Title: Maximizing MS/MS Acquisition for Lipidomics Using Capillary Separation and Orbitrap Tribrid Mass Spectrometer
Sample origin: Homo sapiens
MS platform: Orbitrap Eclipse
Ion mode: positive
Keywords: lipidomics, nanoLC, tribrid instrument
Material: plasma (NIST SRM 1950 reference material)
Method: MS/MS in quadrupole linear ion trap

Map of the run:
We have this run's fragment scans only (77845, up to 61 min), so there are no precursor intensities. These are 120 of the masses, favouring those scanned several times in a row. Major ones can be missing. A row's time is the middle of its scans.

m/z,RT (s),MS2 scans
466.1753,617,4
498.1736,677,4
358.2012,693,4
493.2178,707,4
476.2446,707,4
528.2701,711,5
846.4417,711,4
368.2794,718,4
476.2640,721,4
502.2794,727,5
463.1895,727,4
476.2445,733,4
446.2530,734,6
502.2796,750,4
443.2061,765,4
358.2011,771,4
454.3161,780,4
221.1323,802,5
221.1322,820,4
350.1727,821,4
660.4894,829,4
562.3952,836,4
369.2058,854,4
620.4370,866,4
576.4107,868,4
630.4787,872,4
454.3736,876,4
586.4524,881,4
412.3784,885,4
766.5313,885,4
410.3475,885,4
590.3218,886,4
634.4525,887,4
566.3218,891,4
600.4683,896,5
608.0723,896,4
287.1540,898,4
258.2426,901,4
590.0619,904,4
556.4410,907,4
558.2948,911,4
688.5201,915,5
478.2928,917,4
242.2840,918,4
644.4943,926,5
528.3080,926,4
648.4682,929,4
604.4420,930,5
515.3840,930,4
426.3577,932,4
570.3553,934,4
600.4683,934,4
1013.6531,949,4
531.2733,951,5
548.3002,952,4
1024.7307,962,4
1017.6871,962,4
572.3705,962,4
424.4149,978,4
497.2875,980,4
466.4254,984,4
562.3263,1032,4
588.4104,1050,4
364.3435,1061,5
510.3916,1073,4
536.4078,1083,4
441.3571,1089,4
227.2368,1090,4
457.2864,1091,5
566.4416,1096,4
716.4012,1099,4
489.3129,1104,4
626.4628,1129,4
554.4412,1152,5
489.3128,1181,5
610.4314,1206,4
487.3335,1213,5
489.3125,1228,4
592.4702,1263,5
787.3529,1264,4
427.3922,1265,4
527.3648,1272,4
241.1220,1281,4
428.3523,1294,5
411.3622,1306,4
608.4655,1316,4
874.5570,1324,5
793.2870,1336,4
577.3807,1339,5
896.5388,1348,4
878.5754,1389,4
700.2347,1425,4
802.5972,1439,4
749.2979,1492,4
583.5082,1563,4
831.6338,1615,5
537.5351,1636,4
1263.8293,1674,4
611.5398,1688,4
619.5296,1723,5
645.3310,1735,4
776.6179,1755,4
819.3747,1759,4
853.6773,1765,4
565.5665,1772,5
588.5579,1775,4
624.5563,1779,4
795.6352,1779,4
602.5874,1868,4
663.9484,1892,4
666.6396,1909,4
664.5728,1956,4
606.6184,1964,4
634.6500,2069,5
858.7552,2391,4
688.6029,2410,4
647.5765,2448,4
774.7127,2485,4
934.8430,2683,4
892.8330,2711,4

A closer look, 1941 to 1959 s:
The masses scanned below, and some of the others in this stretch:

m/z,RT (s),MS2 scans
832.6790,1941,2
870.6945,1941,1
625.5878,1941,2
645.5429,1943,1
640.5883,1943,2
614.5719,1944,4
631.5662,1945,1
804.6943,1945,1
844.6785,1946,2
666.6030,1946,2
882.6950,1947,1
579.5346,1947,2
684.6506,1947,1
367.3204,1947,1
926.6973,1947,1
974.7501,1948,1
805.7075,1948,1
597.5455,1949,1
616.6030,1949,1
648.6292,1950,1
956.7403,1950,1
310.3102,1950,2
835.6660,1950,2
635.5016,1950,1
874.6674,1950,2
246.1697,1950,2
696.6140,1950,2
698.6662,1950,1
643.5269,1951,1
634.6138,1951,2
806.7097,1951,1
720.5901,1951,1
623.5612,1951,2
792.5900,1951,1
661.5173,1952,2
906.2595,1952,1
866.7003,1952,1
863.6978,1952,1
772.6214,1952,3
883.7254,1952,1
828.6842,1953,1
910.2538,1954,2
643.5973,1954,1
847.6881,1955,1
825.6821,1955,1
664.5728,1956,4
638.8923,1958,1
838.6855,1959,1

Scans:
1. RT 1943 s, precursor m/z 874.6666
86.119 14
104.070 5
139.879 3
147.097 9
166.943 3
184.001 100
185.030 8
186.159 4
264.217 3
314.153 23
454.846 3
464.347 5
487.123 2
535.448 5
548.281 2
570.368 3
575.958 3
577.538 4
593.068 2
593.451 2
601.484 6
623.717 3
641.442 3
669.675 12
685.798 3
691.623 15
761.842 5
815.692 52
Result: Tentative composition C52H93NO7P+. This scan alone may not settle the call.

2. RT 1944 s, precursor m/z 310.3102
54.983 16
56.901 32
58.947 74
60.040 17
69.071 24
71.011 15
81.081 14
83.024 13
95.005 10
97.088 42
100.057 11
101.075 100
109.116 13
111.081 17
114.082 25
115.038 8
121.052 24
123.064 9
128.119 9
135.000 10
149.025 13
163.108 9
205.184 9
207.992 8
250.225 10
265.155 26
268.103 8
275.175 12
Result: Unknown.

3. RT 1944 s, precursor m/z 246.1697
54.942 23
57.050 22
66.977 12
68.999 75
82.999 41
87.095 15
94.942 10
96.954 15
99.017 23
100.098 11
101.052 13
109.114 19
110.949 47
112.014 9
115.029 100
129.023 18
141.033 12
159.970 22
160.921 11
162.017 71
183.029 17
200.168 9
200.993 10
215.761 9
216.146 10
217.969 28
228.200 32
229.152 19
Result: Tentative composition C12H24NO4+. Some main peaks are unassigned, so the spectrum may be mixed.

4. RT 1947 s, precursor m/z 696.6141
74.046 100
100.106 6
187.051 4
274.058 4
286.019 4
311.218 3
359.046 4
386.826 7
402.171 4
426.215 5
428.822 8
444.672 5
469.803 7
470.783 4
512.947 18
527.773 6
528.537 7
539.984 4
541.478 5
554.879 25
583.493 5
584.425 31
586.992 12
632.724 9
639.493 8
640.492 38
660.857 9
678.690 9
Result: Tentative composition C42H82NO6+. This scan alone may not settle the call. Some main peaks are unassigned, so the spectrum may be mixed.

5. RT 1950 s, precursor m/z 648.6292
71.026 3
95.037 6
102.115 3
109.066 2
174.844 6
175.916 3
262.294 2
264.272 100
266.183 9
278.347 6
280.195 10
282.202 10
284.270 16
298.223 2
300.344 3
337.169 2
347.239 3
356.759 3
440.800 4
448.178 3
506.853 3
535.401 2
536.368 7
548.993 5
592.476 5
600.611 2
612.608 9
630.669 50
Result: Tentative composition C42H82NO3+. Some main peaks are unassigned, so the spectrum may be mixed.

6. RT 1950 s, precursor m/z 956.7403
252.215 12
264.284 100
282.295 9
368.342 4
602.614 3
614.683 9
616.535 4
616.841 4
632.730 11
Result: Tentative composition C54H102NO12+. This scan alone may not settle the call. Some main peaks are unassigned, so the spectrum may be mixed.

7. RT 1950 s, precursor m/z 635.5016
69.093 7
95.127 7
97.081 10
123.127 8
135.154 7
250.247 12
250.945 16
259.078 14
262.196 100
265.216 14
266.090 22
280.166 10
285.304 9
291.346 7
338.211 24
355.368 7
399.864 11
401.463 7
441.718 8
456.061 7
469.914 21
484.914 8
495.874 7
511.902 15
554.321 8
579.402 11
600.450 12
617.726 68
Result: Tentative composition C37H72KO5+. Another ion of the same compound would help confirm this. Some main peaks are unassigned, so the spectrum may be mixed.

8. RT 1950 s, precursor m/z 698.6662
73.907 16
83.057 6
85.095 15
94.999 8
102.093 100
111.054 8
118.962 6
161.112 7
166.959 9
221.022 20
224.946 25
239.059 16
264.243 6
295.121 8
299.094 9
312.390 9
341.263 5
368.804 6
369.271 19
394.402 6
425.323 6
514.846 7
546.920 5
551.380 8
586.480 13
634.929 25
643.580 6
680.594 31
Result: Tentative composition C43H88NO5+. Some main peaks are unassigned, so the spectrum may be mixed.

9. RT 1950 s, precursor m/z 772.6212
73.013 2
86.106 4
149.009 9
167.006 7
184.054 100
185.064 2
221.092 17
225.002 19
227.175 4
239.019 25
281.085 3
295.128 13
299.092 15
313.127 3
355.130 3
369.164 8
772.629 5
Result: Tentative composition C44H87NO7P+. This scan alone may not settle the call. Some main peaks are unassigned, so the spectrum may be mixed.

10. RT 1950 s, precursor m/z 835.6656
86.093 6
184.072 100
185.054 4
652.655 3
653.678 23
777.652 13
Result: Tentative composition C47H93N2NaO6P+.
Assigned peaks: 653.678 = C43H89O3+

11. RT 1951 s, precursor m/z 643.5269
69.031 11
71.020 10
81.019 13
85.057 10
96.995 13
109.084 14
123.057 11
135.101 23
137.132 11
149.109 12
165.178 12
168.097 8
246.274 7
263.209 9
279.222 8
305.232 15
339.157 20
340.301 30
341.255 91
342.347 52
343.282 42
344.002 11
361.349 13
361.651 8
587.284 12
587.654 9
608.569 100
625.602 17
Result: Tentative composition C39H72NaO5+. Another ion of the same compound would help confirm this.

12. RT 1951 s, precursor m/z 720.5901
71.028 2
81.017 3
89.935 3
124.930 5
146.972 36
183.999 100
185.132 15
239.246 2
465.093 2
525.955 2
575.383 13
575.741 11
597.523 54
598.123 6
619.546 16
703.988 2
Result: Tentative composition C40H83NO7P+.
Assigned peaks: 146.972 = C3H2NO4P+•; 183.999 = C3H7NO6P+; 185.132 = C14H17+

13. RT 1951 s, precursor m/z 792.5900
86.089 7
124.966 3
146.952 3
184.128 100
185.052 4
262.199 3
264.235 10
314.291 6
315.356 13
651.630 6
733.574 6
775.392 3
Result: Tentative composition C46H83NO7P+. Some main peaks are unassigned, so the spectrum may be mixed.

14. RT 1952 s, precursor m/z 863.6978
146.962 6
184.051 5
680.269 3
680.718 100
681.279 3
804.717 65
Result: Likely formula C49H97N2O6P ([M+Na]+, ion C49H97N2NaO6P+). This scan alone may not settle the call.

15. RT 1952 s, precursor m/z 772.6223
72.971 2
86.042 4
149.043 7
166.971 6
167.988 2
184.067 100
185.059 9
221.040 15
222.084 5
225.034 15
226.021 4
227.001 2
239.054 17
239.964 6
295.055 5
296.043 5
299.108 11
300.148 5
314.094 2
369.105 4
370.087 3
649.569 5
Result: Tentative composition C44H87NO7P+. Some main peaks are unassigned, so the spectrum may be mixed.

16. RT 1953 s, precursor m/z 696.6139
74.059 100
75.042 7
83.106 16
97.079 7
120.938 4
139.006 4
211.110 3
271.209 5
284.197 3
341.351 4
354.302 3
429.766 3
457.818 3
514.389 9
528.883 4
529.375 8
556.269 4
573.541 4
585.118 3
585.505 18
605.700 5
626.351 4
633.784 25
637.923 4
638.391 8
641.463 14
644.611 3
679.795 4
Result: Tentative composition C42H82NO6+.
Assigned peaks: 585.505 = C35H69O6+

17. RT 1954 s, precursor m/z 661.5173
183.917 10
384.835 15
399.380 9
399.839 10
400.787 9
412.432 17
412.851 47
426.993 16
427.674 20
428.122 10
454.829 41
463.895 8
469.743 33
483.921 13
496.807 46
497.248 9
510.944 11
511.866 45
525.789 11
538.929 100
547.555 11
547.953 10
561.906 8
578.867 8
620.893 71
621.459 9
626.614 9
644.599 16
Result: Likely inorganic or metal-containing ion.

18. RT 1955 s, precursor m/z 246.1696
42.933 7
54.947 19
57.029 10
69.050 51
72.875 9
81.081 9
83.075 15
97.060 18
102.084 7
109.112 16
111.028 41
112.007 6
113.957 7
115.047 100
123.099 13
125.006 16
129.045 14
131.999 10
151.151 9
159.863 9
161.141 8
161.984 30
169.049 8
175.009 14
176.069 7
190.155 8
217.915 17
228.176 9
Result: Tentative composition C12H24NO4+. This scan alone may not settle the call. Some main peaks are unassigned, so the spectrum may be mixed.

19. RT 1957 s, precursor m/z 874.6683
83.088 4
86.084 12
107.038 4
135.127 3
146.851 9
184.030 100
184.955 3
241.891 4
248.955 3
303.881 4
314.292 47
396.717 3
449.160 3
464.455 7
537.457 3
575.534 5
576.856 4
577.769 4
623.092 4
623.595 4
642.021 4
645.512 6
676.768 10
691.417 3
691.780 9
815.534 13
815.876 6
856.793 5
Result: A weak lead: PC O-44:7, C52H92NO7P, [M+H]+. This scan alone may not settle the call.

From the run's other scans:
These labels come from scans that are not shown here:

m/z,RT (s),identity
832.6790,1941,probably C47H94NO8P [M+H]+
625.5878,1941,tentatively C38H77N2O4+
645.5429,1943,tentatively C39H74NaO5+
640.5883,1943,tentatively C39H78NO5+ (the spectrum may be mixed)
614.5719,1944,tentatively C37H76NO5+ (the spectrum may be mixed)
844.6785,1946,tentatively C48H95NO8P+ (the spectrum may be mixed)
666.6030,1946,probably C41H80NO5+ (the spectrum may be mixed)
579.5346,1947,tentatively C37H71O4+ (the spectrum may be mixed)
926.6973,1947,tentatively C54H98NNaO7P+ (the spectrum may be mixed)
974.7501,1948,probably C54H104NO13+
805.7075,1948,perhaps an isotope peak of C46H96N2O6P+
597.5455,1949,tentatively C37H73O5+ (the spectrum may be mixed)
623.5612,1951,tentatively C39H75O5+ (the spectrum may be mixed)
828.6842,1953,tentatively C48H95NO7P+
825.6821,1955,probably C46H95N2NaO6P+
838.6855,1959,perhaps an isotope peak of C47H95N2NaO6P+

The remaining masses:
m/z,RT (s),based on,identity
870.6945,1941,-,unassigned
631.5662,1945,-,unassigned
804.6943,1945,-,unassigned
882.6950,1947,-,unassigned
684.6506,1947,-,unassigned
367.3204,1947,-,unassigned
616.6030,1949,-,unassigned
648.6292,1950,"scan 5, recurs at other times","tentatively C42H82NO3+ (the spectrum may be mixed) (perhaps background, or a peak's tail)"
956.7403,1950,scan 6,tentatively C54H102NO12+ (the spectrum may be mixed)
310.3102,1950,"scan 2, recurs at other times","unassigned (perhaps background, or a peak's tail)"
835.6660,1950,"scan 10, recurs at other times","tentatively C47H93N2NaO6P+ (perhaps background, or a peak's tail)"
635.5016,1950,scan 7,tentatively C37H72KO5+ (the spectrum may be mixed)
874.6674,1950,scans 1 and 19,"tentatively PC O-44:7, C52H92NO7P [M+H]+"
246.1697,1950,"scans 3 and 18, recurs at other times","tentatively C12H24NO4+ (the spectrum may be mixed) (perhaps background, or a peak's tail)"
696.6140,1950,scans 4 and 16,tentatively C42H82NO6+ (the spectrum may be mixed)
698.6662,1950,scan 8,tentatively C43H88NO5+ (the spectrum may be mixed)
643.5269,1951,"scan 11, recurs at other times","tentatively C39H72NaO5+ (perhaps background, or a peak's tail)"
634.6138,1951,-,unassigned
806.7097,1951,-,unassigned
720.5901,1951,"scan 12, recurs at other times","tentatively C40H83NO7P+ (perhaps background, or a peak's tail)"
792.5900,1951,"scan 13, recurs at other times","tentatively C46H83NO7P+ (the spectrum may be mixed) (perhaps background, or a peak's tail)"
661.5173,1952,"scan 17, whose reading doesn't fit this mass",unassigned
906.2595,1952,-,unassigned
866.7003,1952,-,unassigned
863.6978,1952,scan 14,probably C49H97N2O6P [M+Na]+
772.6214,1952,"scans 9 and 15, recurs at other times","tentatively C44H87NO7P+ (the spectrum may be mixed) (perhaps background, or a peak's tail)"
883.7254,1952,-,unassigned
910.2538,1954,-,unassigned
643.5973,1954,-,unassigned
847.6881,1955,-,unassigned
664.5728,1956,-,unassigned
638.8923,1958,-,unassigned